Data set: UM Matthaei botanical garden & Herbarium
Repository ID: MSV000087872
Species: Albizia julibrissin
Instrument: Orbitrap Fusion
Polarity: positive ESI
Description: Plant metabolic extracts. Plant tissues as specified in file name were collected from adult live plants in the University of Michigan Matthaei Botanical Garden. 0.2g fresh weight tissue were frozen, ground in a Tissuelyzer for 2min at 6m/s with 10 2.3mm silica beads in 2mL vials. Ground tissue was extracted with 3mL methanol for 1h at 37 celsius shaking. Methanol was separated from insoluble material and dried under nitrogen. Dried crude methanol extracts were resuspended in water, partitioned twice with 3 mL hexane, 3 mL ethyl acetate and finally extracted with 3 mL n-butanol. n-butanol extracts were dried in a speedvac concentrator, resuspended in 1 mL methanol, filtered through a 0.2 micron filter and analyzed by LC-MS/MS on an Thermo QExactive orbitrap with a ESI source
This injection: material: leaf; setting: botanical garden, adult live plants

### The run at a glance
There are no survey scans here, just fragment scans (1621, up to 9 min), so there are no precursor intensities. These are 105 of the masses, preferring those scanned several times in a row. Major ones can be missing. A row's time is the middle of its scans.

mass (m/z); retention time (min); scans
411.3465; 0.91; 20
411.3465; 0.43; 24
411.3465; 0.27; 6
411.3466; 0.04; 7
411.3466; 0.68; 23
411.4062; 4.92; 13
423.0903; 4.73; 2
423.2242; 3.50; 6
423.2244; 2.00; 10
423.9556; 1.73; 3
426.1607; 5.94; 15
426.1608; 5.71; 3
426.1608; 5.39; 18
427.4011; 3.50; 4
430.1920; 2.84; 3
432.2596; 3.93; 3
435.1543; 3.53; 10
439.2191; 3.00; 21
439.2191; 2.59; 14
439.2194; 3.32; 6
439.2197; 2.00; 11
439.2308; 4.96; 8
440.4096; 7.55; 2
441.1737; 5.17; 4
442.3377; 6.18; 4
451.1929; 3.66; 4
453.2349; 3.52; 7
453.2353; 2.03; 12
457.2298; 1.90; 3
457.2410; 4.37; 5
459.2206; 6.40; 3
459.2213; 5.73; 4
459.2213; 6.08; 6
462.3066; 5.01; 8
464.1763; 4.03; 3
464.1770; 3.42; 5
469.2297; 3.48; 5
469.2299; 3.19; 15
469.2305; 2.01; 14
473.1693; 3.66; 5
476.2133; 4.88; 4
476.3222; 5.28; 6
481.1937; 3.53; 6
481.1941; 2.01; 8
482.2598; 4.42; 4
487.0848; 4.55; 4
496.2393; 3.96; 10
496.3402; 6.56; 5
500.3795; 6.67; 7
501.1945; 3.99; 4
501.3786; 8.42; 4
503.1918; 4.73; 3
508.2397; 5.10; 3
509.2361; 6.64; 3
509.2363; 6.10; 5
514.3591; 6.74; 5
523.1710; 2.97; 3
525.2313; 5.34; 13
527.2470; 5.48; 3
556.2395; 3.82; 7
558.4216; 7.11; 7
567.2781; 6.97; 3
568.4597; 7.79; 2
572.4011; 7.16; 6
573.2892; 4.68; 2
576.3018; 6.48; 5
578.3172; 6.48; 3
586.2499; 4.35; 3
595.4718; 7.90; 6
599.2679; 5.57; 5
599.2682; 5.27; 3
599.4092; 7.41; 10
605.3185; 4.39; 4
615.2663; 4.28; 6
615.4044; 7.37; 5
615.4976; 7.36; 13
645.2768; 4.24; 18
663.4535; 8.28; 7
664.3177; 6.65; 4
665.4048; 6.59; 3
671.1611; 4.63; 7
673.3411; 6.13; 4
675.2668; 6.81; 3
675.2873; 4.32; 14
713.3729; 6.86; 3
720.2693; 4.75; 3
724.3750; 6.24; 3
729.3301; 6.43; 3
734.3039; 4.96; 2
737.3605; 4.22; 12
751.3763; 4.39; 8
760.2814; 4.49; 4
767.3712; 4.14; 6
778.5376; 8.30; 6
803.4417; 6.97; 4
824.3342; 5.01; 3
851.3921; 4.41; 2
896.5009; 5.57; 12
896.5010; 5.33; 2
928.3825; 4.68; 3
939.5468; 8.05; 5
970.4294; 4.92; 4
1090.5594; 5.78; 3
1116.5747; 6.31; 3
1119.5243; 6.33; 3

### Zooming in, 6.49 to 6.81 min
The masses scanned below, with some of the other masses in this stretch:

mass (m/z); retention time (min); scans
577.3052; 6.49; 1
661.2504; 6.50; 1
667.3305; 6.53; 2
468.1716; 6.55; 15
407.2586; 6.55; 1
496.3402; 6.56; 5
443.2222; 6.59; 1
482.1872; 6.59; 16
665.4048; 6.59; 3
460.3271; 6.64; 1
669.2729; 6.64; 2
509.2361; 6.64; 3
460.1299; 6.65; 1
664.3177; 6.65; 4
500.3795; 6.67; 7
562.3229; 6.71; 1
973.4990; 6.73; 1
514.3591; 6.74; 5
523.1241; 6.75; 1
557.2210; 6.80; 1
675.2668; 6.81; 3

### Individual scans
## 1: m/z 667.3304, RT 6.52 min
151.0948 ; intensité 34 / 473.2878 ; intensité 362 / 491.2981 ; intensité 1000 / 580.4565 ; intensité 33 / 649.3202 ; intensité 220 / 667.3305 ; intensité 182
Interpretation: Ion formula C32H52NaO13+; adduct and structure open. (p = 0.95).
Peak formulas, by exact mass:
- 667.3305: C32H52NaO13+ (precursor)
- 649.3202: C32H50NaO12+ loss of H2O
- 491.2981: C26H44NaO7+ loss of C6H8O6
- 473.2878: C26H42NaO6+ loss of C6H10O7

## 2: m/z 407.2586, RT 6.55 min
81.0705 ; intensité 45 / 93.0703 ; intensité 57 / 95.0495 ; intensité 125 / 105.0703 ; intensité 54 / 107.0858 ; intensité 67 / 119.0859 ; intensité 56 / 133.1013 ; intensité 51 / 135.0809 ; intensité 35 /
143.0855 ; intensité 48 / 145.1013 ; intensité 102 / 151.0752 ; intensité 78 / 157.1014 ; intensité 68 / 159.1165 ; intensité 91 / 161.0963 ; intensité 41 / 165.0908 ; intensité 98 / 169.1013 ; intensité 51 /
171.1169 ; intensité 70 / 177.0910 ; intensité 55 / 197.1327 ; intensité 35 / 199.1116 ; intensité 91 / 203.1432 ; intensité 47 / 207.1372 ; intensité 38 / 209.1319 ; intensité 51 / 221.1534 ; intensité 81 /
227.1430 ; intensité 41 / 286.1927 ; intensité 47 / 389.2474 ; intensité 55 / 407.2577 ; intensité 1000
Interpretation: Ion formula probably C27H35O3+. (p = 0.84).
Peak formulas, by exact mass:
- 407.2577: C27H35O3+ (precursor)
- 389.2474: C27H33O2+ loss of H2O
- 286.1927: C19H26O2+•
- 227.1430: C16H19O+ loss of C11H16O2
- 221.1534: C14H21O2+ loss of C13H14O
- 209.1319: C16H17+ loss of C11H18O3
- 203.1432: C14H19O+
- 199.1116: C14H15O+
- 197.1327: C15H17+
- 177.0910: C11H13O2+
- 171.1169: C13H15+
- 169.1013: C13H13+
- 165.0908: C10H13O2+
- 161.0963: C11H13O+
- 159.1165: C12H15+
- 157.1014: C12H13+
- 151.0752: C9H11O2+
- 145.1013: C11H13+
- 143.0855: C11H11+
- 135.0809: C9H11O+
- 133.1013: C10H13+
- 119.0859: C9H11+
- 107.0858: C8H11+
- 105.0703: C8H9+
- 95.0495: C6H7O+
- 93.0703: C7H9+
- 81.0705: C6H9+

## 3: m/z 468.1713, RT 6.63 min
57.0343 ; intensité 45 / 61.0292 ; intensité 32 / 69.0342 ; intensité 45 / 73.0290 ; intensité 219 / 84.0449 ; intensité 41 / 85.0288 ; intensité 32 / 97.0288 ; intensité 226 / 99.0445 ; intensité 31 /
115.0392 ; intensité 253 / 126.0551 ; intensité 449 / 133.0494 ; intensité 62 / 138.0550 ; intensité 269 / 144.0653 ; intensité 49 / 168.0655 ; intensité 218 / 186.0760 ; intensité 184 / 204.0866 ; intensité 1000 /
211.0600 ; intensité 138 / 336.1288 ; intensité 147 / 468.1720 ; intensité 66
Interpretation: Ion formula C18H30NO13+; adduct and structure open. (p = 0.97).
Peak formulas, by exact mass:
- 468.1720: C18H30NO13+ (precursor)
- 336.1288: C13H22NO9+ loss of C5H8O4
- 211.0600: C10H11O5+
- 204.0866: C8H14NO5+
- 186.0760: C8H12NO4+
- 168.0655: C8H10NO3+
- 144.0653: C6H10NO3+
- 138.0550: C7H8NO2+
- 133.0494: C5H9O4+
- 126.0551: C6H8NO2+
- 115.0392: C5H7O3+
- 97.0288: C5H5O2+
- 84.0449: C4H6NO+
- 73.0290: C3H5O2+
- 69.0342: C4H5O+
- 57.0343: C3H5O+

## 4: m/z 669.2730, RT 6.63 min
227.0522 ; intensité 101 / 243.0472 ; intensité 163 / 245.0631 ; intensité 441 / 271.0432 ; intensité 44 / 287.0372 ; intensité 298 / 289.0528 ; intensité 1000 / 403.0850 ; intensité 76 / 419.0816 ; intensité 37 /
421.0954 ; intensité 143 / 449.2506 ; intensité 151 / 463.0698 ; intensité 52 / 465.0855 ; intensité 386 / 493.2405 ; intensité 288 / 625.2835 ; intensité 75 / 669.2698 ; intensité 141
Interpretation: Precursor loses C6H8O6 to 493.2405. Candidate ion formulas, none certain: C30H46NaO15+, score 0.11. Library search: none.

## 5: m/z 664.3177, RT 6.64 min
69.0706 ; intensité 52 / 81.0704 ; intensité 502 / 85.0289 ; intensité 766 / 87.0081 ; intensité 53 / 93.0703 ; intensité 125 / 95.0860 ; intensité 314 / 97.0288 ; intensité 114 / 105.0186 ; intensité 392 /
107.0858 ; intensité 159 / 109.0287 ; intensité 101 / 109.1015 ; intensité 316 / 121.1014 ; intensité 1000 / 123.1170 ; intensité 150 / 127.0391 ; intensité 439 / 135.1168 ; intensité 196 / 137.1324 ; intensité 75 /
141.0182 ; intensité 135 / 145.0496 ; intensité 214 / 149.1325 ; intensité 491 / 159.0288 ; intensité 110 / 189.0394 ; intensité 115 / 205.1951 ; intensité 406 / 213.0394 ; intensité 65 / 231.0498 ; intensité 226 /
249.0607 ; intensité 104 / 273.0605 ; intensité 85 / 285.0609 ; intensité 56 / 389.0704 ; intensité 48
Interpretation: C30H50NO15+; most likely C30H46O15 as [M+NH4]+. No structure assigned. (p = 0.99).
Peak formulas, by exact mass:
- 389.0704: C15H17O12+
- 285.0609: C12H13O8+
- 273.0605: C11H13O8+
- 249.0607: C9H13O8+
- 231.0498: C9H11O7+
- 213.0394: C9H9O6+
- 205.1951: C15H25+
- 189.0394: C7H9O6+
- 159.0288: C6H7O5+
- 149.1325: C11H17+
- 145.0496: C6H9O4+
- 141.0182: C6H5O4+
- 137.1324: C10H17+
- 135.1168: C10H15+
- 127.0391: C6H7O3+
- 123.1170: C9H15+
- 121.1014: C9H13+
- 109.1015: C8H13+
- 109.0287: C6H5O2+
- 107.0858: C8H11+
- 105.0186: C3H5O4+
- 97.0288: C5H5O2+
- 95.0860: C7H11+
- 93.0703: C7H9+
- 87.0081: C3H3O3+
- 85.0289: C4H5O2+
- 81.0704: C6H9+
- 69.0706: C5H9+

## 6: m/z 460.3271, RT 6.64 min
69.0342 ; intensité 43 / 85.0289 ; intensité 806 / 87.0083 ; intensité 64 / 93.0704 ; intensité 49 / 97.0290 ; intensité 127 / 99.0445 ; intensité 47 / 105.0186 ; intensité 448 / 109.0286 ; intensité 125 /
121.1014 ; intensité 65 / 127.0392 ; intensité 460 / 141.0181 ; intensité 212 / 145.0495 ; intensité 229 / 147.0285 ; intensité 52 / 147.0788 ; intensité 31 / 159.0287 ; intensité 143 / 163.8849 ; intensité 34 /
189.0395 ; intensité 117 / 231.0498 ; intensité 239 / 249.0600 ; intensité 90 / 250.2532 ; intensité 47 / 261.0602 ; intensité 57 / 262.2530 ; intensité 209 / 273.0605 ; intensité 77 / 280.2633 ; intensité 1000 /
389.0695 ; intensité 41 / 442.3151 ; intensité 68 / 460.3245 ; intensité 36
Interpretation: C24H46NO7+; most likely C24H45NO7 as [M+H]+. No structure assigned. (p = 0.76).
Peak formulas, by exact mass:
- 460.3245: C24H46NO7+ (precursor)
- 442.3151: C24H44NO6+ loss of H2O
- 280.2633: C18H34NO+ loss of C6H12O6
- 262.2530: C18H32N+ loss of C6H14O7
- 250.2532: C17H32N+
- 231.0498: C9H11O7+
- 189.0395: C7H9O6+
- 159.0287: C6H7O5+
- 147.0285: C5H7O5+
- 145.0495: C6H9O4+
- 141.0181: C6H5O4+
- 127.0392: C6H7O3+
- 121.1014: C9H13+
- 109.0286: C6H5O2+
- 105.0186: C3H5O4+
- 99.0445: C5H7O2+
- 97.0290: C5H5O2+
- 93.0704: C7H9+
- 87.0083: C3H3O3+
- 85.0289: C4H5O2+
- 69.0342: C4H5O+

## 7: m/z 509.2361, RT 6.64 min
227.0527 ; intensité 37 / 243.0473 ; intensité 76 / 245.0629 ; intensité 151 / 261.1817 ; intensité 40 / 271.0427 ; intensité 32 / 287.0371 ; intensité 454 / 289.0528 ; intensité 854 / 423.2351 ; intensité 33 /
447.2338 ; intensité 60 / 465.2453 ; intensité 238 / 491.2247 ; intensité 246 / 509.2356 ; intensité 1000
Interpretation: C24H38NaO10+; most likely C24H38O10 as [M+Na]+. No structure assigned. (p = 0.97).
Peak formulas, by exact mass:
- 509.2356: C24H38NaO10+ (precursor)
- 491.2247: C24H36NaO9+ loss of H2O
- 465.2453: C23H38NaO8+ loss of CO2
- 289.0528: C9H14NaO9+
- 287.0371: C9H12NaO9+
- 245.0629: C8H14NaO7+
- 243.0473: C8H12NaO7+
- 227.0527: C8H12NaO6+

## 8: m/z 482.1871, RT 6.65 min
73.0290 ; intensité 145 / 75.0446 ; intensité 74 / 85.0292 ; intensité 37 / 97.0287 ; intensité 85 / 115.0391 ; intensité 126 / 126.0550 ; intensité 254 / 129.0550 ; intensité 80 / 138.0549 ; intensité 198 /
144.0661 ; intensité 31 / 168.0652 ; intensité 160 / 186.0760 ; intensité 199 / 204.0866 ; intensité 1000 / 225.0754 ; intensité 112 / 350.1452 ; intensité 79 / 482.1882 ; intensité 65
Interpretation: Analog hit: Glycan Le-A Trisaccharide | CC(=O)NC1C(O)OC(CO)C(OC2OC(C)C(O)C(O)C2O)C1OC1OC(CO)C(O)C(O)C1O | [M+H-H2O]+ | delta -30.0106 | -CH2O. 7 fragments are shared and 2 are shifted. That gives C19H32NO13+. The formula is firmer than the structure.
Peak formulas, by exact mass:
- 482.1882: C19H32NO13+ (precursor)
- 204.0866: C8H14NO5+
- 186.0760: C8H12NO4+
- 168.0652: C8H10NO3+
- 144.0661: C6H10NO3+
- 138.0549: C7H8NO2+
- 126.0550: C6H8NO2+
- 115.0391: C5H7O3+
- 97.0287: C5H5O2+

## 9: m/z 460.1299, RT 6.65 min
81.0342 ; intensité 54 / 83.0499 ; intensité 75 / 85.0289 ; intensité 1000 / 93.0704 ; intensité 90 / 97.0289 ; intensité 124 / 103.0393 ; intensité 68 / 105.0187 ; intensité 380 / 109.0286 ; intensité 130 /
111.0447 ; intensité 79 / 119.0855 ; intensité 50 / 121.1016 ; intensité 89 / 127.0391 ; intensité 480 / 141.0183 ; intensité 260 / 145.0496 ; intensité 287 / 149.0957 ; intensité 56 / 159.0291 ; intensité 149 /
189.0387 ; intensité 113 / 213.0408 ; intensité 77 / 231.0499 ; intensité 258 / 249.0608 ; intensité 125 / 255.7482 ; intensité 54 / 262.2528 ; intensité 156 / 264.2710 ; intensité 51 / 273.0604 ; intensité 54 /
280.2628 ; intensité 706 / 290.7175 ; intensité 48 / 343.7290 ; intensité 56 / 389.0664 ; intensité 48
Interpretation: Small ions: 121.1016 C9H13+, 111.0447 C6H7O2+, 109.0286 C6H5O2+, 105.0187 C3H5O4+, 103.0393 C4H7O3+, 97.0289 C5H5O2+, 93.0704 C7H9+, 85.0289 C4H5O2+, 83.0499 C5H7O+, 81.0342 C5H5O+. Formula: undetermined. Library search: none.

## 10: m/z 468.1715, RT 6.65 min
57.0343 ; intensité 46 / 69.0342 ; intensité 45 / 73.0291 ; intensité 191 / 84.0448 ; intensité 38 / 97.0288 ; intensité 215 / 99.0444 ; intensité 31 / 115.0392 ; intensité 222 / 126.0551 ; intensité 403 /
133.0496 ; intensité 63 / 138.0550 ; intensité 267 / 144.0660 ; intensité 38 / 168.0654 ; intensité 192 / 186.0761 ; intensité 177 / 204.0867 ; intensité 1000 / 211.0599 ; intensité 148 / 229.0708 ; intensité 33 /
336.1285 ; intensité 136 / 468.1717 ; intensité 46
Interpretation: Ion formula C18H30NO13+; adduct and structure open. (p = 0.97). Class: Organooxygen compounds.
Peak formulas, by exact mass:
- 468.1717: C18H30NO13+ (precursor)
- 336.1285: C13H22NO9+ loss of C5H8O4
- 211.0599: C10H11O5+
- 204.0867: C8H14NO5+
- 186.0761: C8H12NO4+
- 168.0654: C8H10NO3+
- 138.0550: C7H8NO2+
- 133.0496: C5H9O4+
- 126.0551: C6H8NO2+
- 115.0392: C5H7O3+
- 97.0288: C5H5O2+
- 73.0291: C3H5O2+
- 69.0342: C4H5O+
- 57.0343: C3H5O+

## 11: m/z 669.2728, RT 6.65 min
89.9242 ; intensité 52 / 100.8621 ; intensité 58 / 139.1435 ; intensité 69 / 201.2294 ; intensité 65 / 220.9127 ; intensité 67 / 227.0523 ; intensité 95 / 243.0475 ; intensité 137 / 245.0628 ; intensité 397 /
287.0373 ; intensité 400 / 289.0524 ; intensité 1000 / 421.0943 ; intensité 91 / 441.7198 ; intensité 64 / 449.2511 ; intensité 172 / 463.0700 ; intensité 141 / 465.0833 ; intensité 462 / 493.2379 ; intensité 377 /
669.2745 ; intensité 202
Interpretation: Appears at about the same time as scan 5, and together they fit one molecule, C30H46O15, as [M+NH4]+ there and [M+Na]+ here. That would make the ion C30H46NaO15+.
Peak formulas, by exact mass:
- 669.2745: C30H46NaO15+ (precursor)
- 463.0700: C15H20NaO15+
- 449.2511: C23H38NaO7+
- 421.0943: C14H22NaO13+
- 289.0524: C9H14NaO9+
- 287.0373: C9H12NaO9+
- 245.0628: C8H14NaO7+
- 243.0475: C8H12NaO7+
- 227.0523: C8H12NaO6+

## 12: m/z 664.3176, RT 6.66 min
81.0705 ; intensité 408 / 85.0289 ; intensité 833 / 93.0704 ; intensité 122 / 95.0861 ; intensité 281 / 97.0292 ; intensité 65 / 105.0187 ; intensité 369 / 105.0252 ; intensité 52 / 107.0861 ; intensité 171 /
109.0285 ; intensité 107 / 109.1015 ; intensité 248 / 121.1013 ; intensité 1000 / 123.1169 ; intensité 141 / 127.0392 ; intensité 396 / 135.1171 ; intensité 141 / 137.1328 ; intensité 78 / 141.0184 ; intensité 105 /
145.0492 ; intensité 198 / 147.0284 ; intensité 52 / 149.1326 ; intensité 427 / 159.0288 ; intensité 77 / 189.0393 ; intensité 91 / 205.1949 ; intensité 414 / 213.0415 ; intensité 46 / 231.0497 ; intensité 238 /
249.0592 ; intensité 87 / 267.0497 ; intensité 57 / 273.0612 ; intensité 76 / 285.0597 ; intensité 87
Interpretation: C30H50NO15+; most likely C30H46O15 as [M+NH4]+. No structure assigned. (p = 0.99).
Peak formulas, by exact mass:
- 285.0597: C12H13O8+
- 273.0612: C11H13O8+
- 267.0497: C12H11O7+
- 231.0497: C9H11O7+
- 205.1949: C15H25+
- 189.0393: C7H9O6+
- 159.0288: C6H7O5+
- 149.1326: C11H17+
- 147.0284: C5H7O5+
- 145.0492: C6H9O4+
- 141.0184: C6H5O4+
- 137.1328: C10H17+
- 135.1171: C10H15+
- 127.0392: C6H7O3+
- 123.1169: C9H15+
- 121.1013: C9H13+
- 109.1015: C8H13+
- 109.0285: C6H5O2+
- 107.0861: C8H11+
- 105.0187: C3H5O4+
- 97.0292: C5H5O2+
- 95.0861: C7H11+
- 93.0704: C7H9+
- 85.0289: C4H5O2+
- 81.0705: C6H9+

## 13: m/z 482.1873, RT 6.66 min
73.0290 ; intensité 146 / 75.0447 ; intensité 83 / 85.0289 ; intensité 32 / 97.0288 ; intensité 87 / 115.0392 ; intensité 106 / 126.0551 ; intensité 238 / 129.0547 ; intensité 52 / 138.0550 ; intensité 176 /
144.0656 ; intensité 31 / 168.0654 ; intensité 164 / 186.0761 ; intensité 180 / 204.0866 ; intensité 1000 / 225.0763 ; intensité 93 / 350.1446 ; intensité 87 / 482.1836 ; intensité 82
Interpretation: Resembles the [M+H-H2O]+ spectrum of Glycan Le-A Trisaccharide (CC(=O)NC1C(O)OC(CO)C(OC2OC(C)C(O)C(O)C2O)C1OC1OC(CO)C(O)C(O)C1O, m/z 512.1974); the precursor differs by -CH2O. (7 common, 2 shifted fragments) That gives C19H32NO13+. The link is tentative.
Peak formulas, by exact mass:
- 482.1836: C19H32NO13+ (precursor)
- 204.0866: C8H14NO5+
- 186.0761: C8H12NO4+
- 168.0654: C8H10NO3+
- 144.0656: C6H10NO3+
- 138.0550: C7H8NO2+
- 126.0551: C6H8NO2+
- 115.0392: C5H7O3+
- 97.0288: C5H5O2+

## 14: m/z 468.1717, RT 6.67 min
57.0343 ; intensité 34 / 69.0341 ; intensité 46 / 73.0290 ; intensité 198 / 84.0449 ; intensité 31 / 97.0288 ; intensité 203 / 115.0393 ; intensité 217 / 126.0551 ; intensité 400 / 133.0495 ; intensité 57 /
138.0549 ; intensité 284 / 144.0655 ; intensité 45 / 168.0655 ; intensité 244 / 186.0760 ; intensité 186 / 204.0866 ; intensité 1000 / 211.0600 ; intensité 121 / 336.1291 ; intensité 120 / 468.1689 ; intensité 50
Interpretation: Ion formula C18H30NO13+; adduct and structure open. (p = 0.97). Class: Organooxygen compounds.
Peak formulas, by exact mass:
- 468.1689: C18H30NO13+ (precursor)
- 336.1291: C13H22NO9+ loss of C5H8O4
- 211.0600: C10H11O5+
- 204.0866: C8H14NO5+
- 186.0760: C8H12NO4+
- 168.0655: C8H10NO3+
- 144.0655: C6H10NO3+
- 138.0549: C7H8NO2+
- 133.0495: C5H9O4+
- 126.0551: C6H8NO2+
- 115.0393: C5H7O3+
- 97.0288: C5H5O2+
- 73.0290: C3H5O2+
- 69.0341: C4H5O+
Candidates for C18H31NO14 [M+H-H2O]+, with the chance of each:
- CC(=O)NC1C(O)OC(COC2OCC(O)C(O)C2OC2OCC(O)C(O)C2O)C(O)C1O: 27%
- CC(=O)NC1C(O)OC(COC2OCC(OC3OCC(O)C(O)C3O)C(O)C2O)C(O)C1O (in silico): 3%
- none of these: 70%

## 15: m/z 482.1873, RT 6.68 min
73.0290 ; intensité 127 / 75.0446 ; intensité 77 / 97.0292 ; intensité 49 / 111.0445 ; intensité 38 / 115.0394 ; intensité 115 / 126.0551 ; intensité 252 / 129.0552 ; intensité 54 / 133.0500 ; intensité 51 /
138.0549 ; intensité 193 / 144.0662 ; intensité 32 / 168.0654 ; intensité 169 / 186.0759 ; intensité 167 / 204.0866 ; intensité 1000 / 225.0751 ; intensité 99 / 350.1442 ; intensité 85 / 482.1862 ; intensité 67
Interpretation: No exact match. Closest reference: Glycan Le-A Trisaccharide, CC(=O)NC1C(O)OC(CO)C(OC2OC(C)C(O)C(O)C2O)C1OC1OC(CO)C(O)C(O)C1O ([M+H-H2O]+ 512.1974), shifted by -30.0106 (-CH2O). 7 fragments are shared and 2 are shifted. That gives C19H32NO13+. The link is tentative.
Peak formulas, by exact mass:
- 482.1862: C19H32NO13+ (precursor)
- 204.0866: C8H14NO5+
- 186.0759: C8H12NO4+
- 168.0654: C8H10NO3+
- 144.0662: C6H10NO3+
- 138.0549: C7H8NO2+
- 126.0551: C6H8NO2+
- 115.0394: C5H7O3+
- 111.0445: C6H7O2+
- 97.0292: C5H5O2+

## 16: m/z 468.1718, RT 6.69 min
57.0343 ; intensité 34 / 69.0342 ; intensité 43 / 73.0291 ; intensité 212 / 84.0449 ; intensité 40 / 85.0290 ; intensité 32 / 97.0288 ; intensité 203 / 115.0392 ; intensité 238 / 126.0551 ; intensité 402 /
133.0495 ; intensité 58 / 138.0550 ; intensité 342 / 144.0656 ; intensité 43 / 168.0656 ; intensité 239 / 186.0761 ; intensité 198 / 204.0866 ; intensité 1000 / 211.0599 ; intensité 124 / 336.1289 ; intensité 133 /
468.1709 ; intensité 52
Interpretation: Ion formula C18H30NO13+; adduct and structure open. (p = 0.97).
Peak formulas, by exact mass:
- 468.1709: C18H30NO13+ (precursor)
- 336.1289: C13H22NO9+ loss of C5H8O4
- 211.0599: C10H11O5+
- 204.0866: C8H14NO5+
- 186.0761: C8H12NO4+
- 168.0656: C8H10NO3+
- 144.0656: C6H10NO3+
- 138.0550: C7H8NO2+
- 133.0495: C5H9O4+
- 126.0551: C6H8NO2+
- 115.0392: C5H7O3+
- 97.0288: C5H5O2+
- 84.0449: C4H6NO+
- 73.0291: C3H5O2+
- 69.0342: C4H5O+
Candidates for C18H31NO14 [M+H-H2O]+, with the chance of each:
- CC(=O)NC1C(O)OC(COC2OCC(O)C(O)C2OC2OCC(O)C(O)C2O)C(O)C1O: 27%
- CC(=O)NC1C(O)OC(COC2OCC(OC3OCC(O)C(O)C3O)C(O)C2O)C(O)C1O (in silico): 3%
- none of these: 70%

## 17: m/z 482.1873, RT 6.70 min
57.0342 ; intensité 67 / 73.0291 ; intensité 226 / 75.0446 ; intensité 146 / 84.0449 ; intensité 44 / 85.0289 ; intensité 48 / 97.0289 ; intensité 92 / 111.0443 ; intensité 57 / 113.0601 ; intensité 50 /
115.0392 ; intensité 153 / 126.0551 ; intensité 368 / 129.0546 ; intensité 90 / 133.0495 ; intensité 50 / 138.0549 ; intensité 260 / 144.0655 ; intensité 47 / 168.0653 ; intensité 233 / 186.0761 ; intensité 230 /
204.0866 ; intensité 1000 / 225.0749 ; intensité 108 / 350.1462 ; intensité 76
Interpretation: Ion formula C19H32NO13+; adduct and structure open. (p = 1.00).
Peak formulas, by exact mass:
- 350.1462: C14H24NO9+ loss of C5H8O4
- 204.0866: C8H14NO5+
- 186.0761: C8H12NO4+
- 168.0653: C8H10NO3+
- 144.0655: C6H10NO3+
- 138.0549: C7H8NO2+
- 133.0495: C5H9O4+
- 129.0546: C6H9O3+
- 126.0551: C6H8NO2+
- 115.0392: C5H7O3+
- 113.0601: C6H9O2+
- 111.0443: C6H7O2+
- 97.0289: C5H5O2+
- 85.0289: C4H5O2+
- 84.0449: C4H6NO+
- 75.0446: C3H7O2+
- 73.0291: C3H5O2+
- 57.0342: C3H5O+

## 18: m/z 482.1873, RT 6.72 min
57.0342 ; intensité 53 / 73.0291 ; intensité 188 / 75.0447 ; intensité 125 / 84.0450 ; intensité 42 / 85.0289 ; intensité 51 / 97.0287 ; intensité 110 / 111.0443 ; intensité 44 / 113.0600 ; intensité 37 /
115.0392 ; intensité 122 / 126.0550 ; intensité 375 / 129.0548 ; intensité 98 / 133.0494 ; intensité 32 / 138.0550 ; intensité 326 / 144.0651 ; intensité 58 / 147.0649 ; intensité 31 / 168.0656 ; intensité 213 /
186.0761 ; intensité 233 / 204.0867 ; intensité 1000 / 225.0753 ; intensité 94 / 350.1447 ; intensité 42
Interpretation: Ion formula C19H32NO13+; adduct and structure open. (p = 1.00).
Peak formulas, by exact mass:
- 350.1447: C14H24NO9+ loss of C5H8O4
- 225.0753: C11H13O5+
- 204.0867: C8H14NO5+
- 186.0761: C8H12NO4+
- 168.0656: C8H10NO3+
- 144.0651: C6H10NO3+
- 138.0550: C7H8NO2+
- 129.0548: C6H9O3+
- 126.0550: C6H8NO2+
- 115.0392: C5H7O3+
- 111.0443: C6H7O2+
- 97.0287: C5H5O2+
- 85.0289: C4H5O2+
- 84.0450: C4H6NO+
- 75.0447: C3H7O2+
- 73.0291: C3H5O2+
- 57.0342: C3H5O+

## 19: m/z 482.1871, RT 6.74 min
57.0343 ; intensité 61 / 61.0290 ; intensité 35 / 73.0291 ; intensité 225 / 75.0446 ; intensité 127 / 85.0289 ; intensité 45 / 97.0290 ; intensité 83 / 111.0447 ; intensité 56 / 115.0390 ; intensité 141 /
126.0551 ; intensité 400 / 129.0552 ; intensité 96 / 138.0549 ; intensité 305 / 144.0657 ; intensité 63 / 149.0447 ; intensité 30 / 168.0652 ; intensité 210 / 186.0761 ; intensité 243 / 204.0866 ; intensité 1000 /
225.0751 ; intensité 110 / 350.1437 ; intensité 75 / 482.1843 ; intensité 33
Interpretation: Ion formula C19H32NO13+; adduct and structure open. (p = 1.00).
Peak formulas, by exact mass:
- 482.1843: C19H32NO13+ (precursor)
- 350.1437: C14H24NO9+ loss of C5H8O4
- 204.0866: C8H14NO5+
- 186.0761: C8H12NO4+
- 168.0652: C8H10NO3+
- 144.0657: C6H10NO3+
- 138.0549: C7H8NO2+
- 129.0552: C6H9O3+
- 126.0551: C6H8NO2+
- 115.0390: C5H7O3+
- 111.0447: C6H7O2+
- 97.0290: C5H5O2+
- 85.0289: C4H5O2+
- 75.0446: C3H7O2+
- 73.0291: C3H5O2+
- 57.0343: C3H5O+

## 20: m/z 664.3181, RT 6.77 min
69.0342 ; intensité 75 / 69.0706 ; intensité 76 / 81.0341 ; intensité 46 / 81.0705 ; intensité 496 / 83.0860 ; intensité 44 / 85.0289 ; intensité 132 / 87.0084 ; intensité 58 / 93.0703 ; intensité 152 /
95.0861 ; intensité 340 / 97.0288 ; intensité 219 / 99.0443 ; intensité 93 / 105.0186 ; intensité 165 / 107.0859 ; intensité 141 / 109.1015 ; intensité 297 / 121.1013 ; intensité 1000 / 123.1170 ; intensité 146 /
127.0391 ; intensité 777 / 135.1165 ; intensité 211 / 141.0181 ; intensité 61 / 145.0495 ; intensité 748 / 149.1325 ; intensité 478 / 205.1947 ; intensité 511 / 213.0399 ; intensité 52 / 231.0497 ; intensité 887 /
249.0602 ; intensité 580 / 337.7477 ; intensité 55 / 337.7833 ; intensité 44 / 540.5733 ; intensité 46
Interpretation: C30H50NO15+; most likely C30H46O15 as [M+NH4]+. No structure assigned. (p = 0.97).
Peak formulas, by exact mass:
- 249.0602: C9H13O8+
- 231.0497: C9H11O7+
- 213.0399: C9H9O6+
- 205.1947: C15H25+
- 149.1325: C11H17+
- 145.0495: C6H9O4+
- 141.0181: C6H5O4+
- 135.1165: C10H15+
- 127.0391: C6H7O3+
- 123.1170: C9H15+
- 121.1013: C9H13+
- 109.1015: C8H13+
- 107.0859: C8H11+
- 105.0186: C3H5O4+
- 99.0443: C5H7O2+
- 97.0288: C5H5O2+
- 95.0861: C7H11+
- 93.0703: C7H9+
- 87.0084: C3H3O3+
- 85.0289: C4H5O2+
- 83.0860: C6H11+
- 81.0705: C6H9+
- 81.0341: C5H5O+
- 69.0706: C5H9+
- 69.0342: C4H5O+

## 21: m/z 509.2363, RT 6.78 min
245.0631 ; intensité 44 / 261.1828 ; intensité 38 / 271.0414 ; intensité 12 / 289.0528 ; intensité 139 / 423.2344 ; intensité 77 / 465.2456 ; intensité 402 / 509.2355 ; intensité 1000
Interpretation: C24H38NaO10+; most likely C24H38O10 as [M+Na]+. No structure assigned. (p = 0.98).
Peak formulas, by exact mass:
- 509.2355: C24H38NaO10+ (precursor)
- 465.2456: C23H38NaO8+ loss of CO2
- 423.2344: C21H36NaO7+ loss of C3H2O3
- 289.0528: C9H14NaO9+
- 261.1828: C15H26NaO2+
- 245.0631: C8H14NaO7+

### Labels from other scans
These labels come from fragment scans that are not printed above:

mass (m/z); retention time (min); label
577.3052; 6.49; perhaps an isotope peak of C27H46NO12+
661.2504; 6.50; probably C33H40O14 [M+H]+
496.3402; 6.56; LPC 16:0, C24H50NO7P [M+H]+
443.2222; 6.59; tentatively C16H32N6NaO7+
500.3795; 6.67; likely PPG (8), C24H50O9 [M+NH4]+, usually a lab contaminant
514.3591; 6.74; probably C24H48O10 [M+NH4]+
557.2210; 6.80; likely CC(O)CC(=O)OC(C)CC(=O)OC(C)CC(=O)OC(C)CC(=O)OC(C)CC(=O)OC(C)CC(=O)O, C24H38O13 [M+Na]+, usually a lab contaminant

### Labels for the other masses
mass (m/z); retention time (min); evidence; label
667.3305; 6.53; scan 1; C32H52NaO13+
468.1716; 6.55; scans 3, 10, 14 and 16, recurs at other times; C18H30NO13+ (perhaps background, or a peak's tail)
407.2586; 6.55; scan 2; tentatively C27H35O3+
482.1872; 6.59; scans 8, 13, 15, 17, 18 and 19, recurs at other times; C19H32NO13+ (perhaps background, or a peak's tail)
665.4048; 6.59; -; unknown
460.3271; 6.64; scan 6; probably C24H45NO7 [M+H]+
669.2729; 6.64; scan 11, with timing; probably [M+Na]+ of the molecule that gives 664.3177 (C30H46O15)
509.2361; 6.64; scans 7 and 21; probably C24H38O10 [M+Na]+
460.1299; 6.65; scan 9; unknown
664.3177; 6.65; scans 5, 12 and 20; probably C30H46O15 [M+NH4]+
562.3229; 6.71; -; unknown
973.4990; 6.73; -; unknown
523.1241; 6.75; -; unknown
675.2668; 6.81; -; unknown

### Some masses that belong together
- At 6.65 min, 2 masses probably come from one molecule, C30H46O15: 664.3177 [M+NH4]+ and 669.2729 [M+Na]+.